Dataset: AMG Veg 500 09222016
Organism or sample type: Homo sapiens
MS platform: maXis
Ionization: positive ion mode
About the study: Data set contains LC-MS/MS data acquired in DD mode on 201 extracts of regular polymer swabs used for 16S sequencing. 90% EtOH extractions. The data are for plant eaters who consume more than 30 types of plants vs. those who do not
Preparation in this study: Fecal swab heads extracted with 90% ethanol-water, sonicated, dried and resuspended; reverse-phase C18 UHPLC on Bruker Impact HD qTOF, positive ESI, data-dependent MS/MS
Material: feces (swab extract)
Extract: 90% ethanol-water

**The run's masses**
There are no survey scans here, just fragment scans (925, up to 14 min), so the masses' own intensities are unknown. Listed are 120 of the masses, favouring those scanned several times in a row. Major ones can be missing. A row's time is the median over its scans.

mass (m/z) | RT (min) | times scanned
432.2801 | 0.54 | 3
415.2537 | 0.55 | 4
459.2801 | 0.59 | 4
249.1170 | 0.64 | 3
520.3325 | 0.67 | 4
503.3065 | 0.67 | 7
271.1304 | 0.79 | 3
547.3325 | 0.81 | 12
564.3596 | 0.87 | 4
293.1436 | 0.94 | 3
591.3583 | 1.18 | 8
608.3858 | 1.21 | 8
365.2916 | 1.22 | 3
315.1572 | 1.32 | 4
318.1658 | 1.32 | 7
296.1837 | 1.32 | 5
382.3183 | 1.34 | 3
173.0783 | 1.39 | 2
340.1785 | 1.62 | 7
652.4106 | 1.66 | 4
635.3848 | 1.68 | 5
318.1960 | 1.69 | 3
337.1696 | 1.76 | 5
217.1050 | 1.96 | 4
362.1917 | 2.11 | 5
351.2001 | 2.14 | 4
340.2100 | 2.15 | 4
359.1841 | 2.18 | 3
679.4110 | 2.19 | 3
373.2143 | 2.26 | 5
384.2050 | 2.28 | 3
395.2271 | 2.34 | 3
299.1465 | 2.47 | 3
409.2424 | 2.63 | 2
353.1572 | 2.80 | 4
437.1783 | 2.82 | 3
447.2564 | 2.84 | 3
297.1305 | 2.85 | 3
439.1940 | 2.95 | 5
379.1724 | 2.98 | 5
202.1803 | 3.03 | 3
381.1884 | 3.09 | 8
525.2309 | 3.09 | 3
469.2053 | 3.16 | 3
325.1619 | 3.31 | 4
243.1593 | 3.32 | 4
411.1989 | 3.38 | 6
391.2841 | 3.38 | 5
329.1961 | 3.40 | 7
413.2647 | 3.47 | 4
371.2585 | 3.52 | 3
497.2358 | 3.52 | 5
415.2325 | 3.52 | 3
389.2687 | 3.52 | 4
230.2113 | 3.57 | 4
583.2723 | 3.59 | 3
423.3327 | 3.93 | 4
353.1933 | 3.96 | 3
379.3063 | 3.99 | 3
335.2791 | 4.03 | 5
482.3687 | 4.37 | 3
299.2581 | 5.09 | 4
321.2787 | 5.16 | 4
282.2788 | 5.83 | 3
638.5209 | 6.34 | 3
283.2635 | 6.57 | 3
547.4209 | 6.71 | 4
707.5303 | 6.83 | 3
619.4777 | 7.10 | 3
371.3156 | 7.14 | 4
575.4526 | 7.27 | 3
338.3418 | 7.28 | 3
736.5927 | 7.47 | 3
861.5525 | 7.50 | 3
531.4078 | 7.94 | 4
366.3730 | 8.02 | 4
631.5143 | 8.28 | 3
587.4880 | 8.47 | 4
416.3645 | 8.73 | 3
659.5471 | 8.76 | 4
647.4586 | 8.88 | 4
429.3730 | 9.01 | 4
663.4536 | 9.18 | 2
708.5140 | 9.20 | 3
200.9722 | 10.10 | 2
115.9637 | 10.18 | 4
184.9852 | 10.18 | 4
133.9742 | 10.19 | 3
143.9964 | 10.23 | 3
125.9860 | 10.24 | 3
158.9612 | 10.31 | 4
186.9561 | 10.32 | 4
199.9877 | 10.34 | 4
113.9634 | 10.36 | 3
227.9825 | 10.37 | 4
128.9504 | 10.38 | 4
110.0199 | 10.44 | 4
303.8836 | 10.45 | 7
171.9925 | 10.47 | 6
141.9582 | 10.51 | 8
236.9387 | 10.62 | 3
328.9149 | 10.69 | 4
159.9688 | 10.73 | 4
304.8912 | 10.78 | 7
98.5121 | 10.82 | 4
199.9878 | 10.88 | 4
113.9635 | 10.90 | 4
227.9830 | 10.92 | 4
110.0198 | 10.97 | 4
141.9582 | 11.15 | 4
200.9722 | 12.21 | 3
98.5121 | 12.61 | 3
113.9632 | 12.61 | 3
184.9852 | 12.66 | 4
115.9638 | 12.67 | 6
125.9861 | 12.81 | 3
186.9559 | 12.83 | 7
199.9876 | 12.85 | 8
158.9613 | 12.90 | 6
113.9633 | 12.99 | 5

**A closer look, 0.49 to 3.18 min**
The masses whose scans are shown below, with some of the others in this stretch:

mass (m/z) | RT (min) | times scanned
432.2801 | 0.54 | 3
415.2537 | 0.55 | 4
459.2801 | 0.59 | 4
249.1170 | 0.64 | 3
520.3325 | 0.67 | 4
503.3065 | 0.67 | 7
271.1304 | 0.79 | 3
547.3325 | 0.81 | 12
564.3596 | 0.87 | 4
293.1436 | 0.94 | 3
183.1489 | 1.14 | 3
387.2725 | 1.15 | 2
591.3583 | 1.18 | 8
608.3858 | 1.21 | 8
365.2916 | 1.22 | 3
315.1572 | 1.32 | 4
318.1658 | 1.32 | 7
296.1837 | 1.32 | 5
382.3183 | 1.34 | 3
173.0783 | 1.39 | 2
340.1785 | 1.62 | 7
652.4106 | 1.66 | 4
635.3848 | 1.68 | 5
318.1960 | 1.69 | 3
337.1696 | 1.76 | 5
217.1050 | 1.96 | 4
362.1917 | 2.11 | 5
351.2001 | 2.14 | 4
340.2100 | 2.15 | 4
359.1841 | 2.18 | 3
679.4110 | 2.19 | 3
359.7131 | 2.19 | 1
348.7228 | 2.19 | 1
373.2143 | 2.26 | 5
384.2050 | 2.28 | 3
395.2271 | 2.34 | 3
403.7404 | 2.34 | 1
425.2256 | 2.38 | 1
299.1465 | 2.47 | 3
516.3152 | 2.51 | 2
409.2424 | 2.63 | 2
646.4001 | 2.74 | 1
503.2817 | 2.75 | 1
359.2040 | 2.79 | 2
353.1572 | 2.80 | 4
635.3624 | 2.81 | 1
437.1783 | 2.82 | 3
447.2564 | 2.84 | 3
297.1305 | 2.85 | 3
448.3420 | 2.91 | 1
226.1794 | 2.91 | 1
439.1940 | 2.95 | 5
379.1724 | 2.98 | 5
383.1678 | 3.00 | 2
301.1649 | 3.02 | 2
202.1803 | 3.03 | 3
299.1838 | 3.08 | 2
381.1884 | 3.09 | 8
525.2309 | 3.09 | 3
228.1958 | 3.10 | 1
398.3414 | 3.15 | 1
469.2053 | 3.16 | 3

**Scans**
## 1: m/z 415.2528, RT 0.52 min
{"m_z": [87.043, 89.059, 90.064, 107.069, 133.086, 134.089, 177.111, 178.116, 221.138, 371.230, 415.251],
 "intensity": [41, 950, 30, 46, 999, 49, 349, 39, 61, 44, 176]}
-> The ion is C18H39O10+. Confidence 0.99. Likely class: Organooxygen compounds.

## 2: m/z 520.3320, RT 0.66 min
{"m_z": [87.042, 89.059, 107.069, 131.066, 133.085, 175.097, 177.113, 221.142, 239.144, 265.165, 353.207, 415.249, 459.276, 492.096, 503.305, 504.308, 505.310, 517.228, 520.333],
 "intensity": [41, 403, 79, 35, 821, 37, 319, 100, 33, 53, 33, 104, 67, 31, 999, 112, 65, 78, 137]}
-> The ion is C22H50NO12+. Confidence 1.00. Likely class: Organooxygen compounds.

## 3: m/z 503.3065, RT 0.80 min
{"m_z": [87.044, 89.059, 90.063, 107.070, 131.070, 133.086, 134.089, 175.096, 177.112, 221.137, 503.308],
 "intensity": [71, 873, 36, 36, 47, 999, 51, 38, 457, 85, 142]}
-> Neutral formula C22H46O12 ([M+H]+); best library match undecaethylene glycol, SMILES OCCOCCOCCOCCOCCOCCOCCOCCOCCOCCOCCO.

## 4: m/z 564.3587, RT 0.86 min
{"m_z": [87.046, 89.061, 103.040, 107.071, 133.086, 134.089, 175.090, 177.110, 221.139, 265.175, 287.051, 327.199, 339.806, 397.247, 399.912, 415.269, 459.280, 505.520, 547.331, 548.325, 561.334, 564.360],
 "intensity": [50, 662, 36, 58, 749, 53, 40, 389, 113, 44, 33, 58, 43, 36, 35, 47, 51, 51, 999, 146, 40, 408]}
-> Likely dodecaethylene glycol, OCCOCCOCCOCCOCCOCCOCCOCCOCCOCCOCCOCCO (C24H50O13, [M+NH4]+). A better scan would help confirm this. Confidence 0.78.
Possible structures for C24H50O13 [M+NH4]+ (probability): dodecaethylene glycol, OCCOCCOCCOCCOCCOCCOCCOCCOCCOCCOCCOCCO, p=0.78 | something else, p=0.22

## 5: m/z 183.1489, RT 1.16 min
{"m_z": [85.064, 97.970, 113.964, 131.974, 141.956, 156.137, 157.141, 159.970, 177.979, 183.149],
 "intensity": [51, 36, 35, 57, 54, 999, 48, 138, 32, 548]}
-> Ion C10H19N2O+, likely [M+H]+ of C10H18N2O; structure open. Confidence 0.92.

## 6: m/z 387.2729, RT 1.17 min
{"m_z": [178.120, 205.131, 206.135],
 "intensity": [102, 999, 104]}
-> The ion is C20H36N4NaO2+. Confidence 0.98.

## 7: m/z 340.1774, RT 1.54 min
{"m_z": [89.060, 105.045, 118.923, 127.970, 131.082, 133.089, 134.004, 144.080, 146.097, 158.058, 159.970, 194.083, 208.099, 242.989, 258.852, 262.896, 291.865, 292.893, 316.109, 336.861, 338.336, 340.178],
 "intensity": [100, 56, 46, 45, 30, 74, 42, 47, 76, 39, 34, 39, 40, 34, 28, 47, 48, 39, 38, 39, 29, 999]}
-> Low-mass fragments fit 144.080 C10H10N+, 89.060 C4H9O2+. Commonly read as 89.060 (polyethylene glycol unit), though other structures fit.

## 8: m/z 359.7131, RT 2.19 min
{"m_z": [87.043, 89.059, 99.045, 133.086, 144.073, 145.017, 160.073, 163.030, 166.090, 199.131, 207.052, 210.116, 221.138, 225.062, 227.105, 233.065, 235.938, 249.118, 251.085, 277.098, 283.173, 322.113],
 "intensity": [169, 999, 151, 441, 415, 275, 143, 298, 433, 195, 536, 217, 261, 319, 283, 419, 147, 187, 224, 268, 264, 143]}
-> Low-mass fragments fit 133.086 C6H13O3+, 89.059 C4H9O2+. Commonly read as 133.086 (polyethylene glycol unit), 89.059 (polyethylene glycol unit), though other structures fit.

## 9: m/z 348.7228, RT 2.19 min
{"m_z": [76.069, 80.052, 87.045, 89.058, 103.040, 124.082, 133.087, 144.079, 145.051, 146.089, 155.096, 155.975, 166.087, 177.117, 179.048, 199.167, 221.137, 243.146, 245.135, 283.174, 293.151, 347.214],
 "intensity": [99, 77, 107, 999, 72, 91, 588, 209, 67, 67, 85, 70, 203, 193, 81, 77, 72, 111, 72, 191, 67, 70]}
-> Unassigned.

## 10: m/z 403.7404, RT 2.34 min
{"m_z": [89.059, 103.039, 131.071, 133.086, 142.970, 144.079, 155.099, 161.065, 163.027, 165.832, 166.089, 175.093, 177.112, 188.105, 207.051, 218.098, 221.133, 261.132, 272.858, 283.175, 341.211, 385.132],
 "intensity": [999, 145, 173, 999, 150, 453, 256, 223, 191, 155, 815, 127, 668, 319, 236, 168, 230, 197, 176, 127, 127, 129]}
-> Low-mass fragments fit 133.086 C6H13O3+, 131.071 C6H11O3+, 103.039 C4H7O3+, 89.059 C4H9O2+. Commonly read as 133.086 (polyethylene glycol unit), 89.059 (polyethylene glycol unit), though other structures fit.

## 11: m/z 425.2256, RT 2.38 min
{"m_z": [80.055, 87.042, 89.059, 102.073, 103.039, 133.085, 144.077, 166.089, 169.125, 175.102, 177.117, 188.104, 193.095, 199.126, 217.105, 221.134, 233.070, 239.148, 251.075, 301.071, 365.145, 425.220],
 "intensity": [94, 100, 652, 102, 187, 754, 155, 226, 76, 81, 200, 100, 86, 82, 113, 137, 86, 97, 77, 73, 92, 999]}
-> Low-mass fragments fit 103.039 C4H7O3+, 89.059 C4H9O2+. Commonly read as 89.059 (polyethylene glycol unit), though other structures fit.

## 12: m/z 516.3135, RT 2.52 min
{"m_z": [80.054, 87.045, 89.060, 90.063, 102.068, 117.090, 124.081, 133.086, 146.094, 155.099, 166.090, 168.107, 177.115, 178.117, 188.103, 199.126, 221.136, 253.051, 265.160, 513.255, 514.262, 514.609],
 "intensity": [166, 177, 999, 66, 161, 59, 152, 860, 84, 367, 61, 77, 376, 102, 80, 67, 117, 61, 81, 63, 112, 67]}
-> Low-mass fragments fit 133.086 C6H13O3+, 89.060 C4H9O2+, 87.045 C4H7O2+. Commonly read as 133.086 (polyethylene glycol unit), 89.060 (polyethylene glycol unit), though other structures fit.

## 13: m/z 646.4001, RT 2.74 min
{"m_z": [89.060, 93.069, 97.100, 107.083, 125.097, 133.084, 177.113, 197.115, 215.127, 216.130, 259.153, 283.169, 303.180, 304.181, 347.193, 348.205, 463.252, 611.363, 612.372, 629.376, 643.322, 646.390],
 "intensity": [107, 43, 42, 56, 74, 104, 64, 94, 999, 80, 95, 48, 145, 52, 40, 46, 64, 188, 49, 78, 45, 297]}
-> Ion C29H60NO14+, likely [M+NH4]+ of C29H56O14; structure open. Confidence 0.93.
Possible structures for C29H56O14 [M+NH4]+ (probability): O=C(O)CCCCCCCC(=O)OCCOCCOCCOCCOCCOCCOCCOCCOCCOCCO (in silico), p=0.16 | something else, p=0.84

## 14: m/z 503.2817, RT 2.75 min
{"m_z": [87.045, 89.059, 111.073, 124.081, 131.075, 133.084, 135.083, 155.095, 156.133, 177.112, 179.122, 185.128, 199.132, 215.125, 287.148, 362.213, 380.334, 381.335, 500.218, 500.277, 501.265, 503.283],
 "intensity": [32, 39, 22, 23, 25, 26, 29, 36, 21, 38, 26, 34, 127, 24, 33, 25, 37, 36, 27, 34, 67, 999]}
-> Low-mass fragments fit 89.059 C4H9O2+, 87.045 C4H7O2+. Commonly read as 89.059 (polyethylene glycol unit), though other structures fit.

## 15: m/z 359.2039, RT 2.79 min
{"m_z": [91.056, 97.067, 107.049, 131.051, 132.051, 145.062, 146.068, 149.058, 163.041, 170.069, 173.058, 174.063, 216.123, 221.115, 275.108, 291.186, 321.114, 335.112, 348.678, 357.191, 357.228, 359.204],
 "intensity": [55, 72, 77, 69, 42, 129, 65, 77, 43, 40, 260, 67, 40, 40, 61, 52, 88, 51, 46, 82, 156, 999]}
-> Best ion formula, uncertain: C22H31O2S+. A better scan would help confirm this.

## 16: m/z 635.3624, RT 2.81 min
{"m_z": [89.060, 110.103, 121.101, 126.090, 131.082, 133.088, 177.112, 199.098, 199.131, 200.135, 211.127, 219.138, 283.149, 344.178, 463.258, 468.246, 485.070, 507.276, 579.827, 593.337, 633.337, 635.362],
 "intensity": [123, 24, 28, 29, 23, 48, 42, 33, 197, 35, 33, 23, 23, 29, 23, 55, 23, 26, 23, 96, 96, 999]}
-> Low-mass fragments fit 121.101 C9H13+, 89.060 C4H9O2+. Commonly read as 89.060 (polyethylene glycol unit), though other structures fit.

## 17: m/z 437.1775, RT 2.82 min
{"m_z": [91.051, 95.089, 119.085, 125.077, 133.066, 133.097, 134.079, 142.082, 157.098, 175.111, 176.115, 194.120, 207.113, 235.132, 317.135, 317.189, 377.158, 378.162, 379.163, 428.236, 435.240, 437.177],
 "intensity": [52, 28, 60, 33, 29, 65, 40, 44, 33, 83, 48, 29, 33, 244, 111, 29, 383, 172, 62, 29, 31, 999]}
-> Ion C20H30NaO9+, likely [M+Na]+ of C20H30O9; structure open. Confidence 0.92. Likely class: Carboxylic acids and derivatives.
Possible structures for C20H30O9 [M+Na]+ (probability): C=C(CCOC(C)=O)CC1CC(OC(C)=O)C(OC(C)=O)C(CCOC(C)=O)O1, p=0.11 | CC(=O)OC(C)CC(CC(CC1CC2CC(CC(=O)O2)O1)OC(C)=O)OC(C)=O (in silico), p=0.09 | CC(=O)OC(C)CC(CC(CC1CC(OC(C)=O)C=CO1)OC(C)=O)OC(C)=O (in silico), p=0.05 | C=CC(CC(COC(C)=O)OC(C)=O)OC(C=C)CC(COC(C)=O)OC(C)=O, p=0.04 | something else, p=0.71

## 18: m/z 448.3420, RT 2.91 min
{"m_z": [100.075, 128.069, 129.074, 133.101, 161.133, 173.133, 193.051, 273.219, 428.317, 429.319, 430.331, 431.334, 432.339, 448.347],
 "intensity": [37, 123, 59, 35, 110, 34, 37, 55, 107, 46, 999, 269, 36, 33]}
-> The ion is C27H46NO4+. Confidence 1.00.

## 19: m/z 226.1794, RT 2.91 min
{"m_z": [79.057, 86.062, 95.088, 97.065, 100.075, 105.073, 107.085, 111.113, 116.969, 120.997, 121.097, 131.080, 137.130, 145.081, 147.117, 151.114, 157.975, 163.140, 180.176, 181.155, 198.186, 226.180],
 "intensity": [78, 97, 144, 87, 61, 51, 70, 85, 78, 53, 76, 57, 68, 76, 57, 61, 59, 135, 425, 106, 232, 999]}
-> Best ion formula, uncertain: C13H24NO2+. A better scan would help confirm this.

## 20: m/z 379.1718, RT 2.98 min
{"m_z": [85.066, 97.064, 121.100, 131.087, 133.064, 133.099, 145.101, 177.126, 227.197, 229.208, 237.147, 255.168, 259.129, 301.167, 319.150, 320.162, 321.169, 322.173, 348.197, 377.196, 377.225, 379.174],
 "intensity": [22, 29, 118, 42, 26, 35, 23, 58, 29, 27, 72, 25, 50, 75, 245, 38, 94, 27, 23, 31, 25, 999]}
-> Best ion formula, uncertain: C18H28NaO7+. Confidence 0.59.

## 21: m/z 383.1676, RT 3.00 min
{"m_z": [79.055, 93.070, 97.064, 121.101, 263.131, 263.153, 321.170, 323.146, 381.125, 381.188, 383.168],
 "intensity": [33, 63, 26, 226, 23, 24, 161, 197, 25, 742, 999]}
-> Best ion formula, uncertain: C17H28NaO8+. A better scan would help confirm this.

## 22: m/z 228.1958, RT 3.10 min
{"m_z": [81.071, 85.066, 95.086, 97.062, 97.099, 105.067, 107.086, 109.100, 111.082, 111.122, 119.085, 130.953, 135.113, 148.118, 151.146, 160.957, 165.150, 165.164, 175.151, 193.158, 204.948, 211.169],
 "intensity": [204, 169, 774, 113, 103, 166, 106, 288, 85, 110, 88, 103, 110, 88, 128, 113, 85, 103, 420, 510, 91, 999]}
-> Formula candidates: C13H26NO2+, score 0.87. Top candidate: [M+H]+ of C13H25NO2. Mass differences fit NH3 to 211.169, H2O + NH3 to 193.158. Low-mass fragments fit 165.164 C12H21+, 109.100 C8H13+, 95.086 C7H11+.

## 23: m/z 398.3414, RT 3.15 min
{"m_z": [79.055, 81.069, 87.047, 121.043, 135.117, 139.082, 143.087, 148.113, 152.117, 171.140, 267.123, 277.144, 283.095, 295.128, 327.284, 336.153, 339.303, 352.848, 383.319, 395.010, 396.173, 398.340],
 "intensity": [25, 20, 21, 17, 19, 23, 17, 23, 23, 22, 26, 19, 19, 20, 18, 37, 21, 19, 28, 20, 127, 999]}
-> Low-mass fragments fit 135.117 C10H15+, 81.069 C6H9+, 79.055 C6H7+.

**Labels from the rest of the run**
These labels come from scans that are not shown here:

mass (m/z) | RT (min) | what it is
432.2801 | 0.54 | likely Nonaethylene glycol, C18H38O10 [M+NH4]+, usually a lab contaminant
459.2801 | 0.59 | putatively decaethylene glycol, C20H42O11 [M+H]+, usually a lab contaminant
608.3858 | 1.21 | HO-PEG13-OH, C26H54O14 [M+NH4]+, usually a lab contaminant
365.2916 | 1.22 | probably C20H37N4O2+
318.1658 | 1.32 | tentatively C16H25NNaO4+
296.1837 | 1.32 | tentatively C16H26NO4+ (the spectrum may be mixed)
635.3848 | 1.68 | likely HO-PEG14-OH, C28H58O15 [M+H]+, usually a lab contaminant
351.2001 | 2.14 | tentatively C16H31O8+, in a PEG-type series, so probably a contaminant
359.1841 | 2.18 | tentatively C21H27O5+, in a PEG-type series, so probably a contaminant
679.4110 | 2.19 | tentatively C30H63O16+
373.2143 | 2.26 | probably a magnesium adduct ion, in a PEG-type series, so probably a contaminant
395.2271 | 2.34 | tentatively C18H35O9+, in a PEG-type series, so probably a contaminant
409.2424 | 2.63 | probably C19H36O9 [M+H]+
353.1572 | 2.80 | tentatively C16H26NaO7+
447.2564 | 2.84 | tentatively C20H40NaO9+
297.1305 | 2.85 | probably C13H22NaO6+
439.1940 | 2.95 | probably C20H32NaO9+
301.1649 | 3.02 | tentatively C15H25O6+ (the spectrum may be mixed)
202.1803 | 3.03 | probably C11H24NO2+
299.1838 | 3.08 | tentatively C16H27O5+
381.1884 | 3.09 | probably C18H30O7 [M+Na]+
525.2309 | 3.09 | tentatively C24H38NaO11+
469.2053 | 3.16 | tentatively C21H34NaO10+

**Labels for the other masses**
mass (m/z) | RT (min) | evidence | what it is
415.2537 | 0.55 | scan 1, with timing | probably [M+H]+ of the molecule that gives 432.2801 (likely Nonaethylene glycol), usually a lab contaminant
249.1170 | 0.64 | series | likely a PEG-type polymer or detergent, in a series 44.026 Da apart in neutral mass
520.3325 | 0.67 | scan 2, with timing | probably [M+NH4]+ of the molecule that gives 503.3065 (putatively undecaethylene glycol), usually a lab contaminant
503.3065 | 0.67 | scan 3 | putatively undecaethylene glycol, C22H46O12 [M+H]+, usually a lab contaminant
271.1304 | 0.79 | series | likely a PEG-type polymer or detergent, in a series 44.026 Da apart in neutral mass
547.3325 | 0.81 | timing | probably [M+H]+ of the molecule that gives 564.3596 (likely dodecaethylene glycol), usually a lab contaminant
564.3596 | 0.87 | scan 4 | likely dodecaethylene glycol, C24H50O13 [M+NH4]+, usually a lab contaminant
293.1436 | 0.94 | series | likely a PEG-type polymer or detergent, in a series 44.026 Da apart in neutral mass
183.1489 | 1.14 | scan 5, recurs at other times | probably C10H18N2O [M+H]+ (perhaps background, or a peak's tail)
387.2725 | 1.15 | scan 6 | C20H36N4NaO2+
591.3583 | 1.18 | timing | probably [M+H]+ of the molecule that gives 608.3858 (HO-PEG13-OH), usually a lab contaminant
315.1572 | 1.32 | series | likely a PEG-type polymer or detergent, in a series 44.026 Da apart in neutral mass
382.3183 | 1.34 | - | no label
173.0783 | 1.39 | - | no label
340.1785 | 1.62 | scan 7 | no label
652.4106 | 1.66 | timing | probably [M+NH4]+ of the molecule that gives 635.3848 (likely HO-PEG14-OH), usually a lab contaminant
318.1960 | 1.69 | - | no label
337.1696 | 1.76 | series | likely a PEG-type polymer or detergent, in a series 44.026 Da apart in neutral mass
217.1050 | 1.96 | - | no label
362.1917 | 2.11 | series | likely a PEG-type polymer or detergent, in a series 44.026 Da apart in neutral mass
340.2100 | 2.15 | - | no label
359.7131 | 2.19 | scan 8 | no label
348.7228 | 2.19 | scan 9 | no label
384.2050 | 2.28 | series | likely a PEG-type polymer or detergent, in a series 44.026 Da apart in neutral mass
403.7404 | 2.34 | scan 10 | no label
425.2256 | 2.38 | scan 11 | no label
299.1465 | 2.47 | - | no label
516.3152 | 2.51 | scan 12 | no label
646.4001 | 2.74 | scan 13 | probably C29H56O14 [M+NH4]+
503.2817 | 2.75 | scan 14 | no label
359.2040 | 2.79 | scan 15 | tentatively C22H31O2S+
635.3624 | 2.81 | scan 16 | no label
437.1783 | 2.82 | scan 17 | probably C20H30O9 [M+Na]+
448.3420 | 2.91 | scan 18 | C27H46NO4+
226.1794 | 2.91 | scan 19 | tentatively C13H24NO2+
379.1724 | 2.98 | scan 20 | tentatively C18H28NaO7+
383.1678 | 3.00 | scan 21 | tentatively C17H28NaO8+
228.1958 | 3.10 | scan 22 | no label
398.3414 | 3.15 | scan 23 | no label

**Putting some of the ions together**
- At 0.54 min, 2 masses probably come from one molecule, likely Nonaethylene glycol (C18H38O10), usually a lab contaminant: 432.2801 [M+NH4]+ and 415.2537 [M+H]+.
- At 0.67 min, 2 masses probably come from one molecule, putatively undecaethylene glycol (C22H46O12), usually a lab contaminant: 503.3065 [M+H]+ and 520.3325 [M+NH4]+.
- At 0.87 min, 2 masses probably come from one molecule, likely dodecaethylene glycol (C24H50O13), usually a lab contaminant: 564.3596 [M+NH4]+ and 547.3325 [M+H]+.
- At 1.21 min, 2 masses probably come from one molecule, HO-PEG13-OH (C26H54O14), usually a lab contaminant: 608.3858 [M+NH4]+ and 591.3583 [M+H]+.
- At 1.68 min, 2 masses probably come from one molecule, likely HO-PEG14-OH (C28H58O15), usually a lab contaminant: 635.3848 [M+H]+ and 652.4106 [M+NH4]+.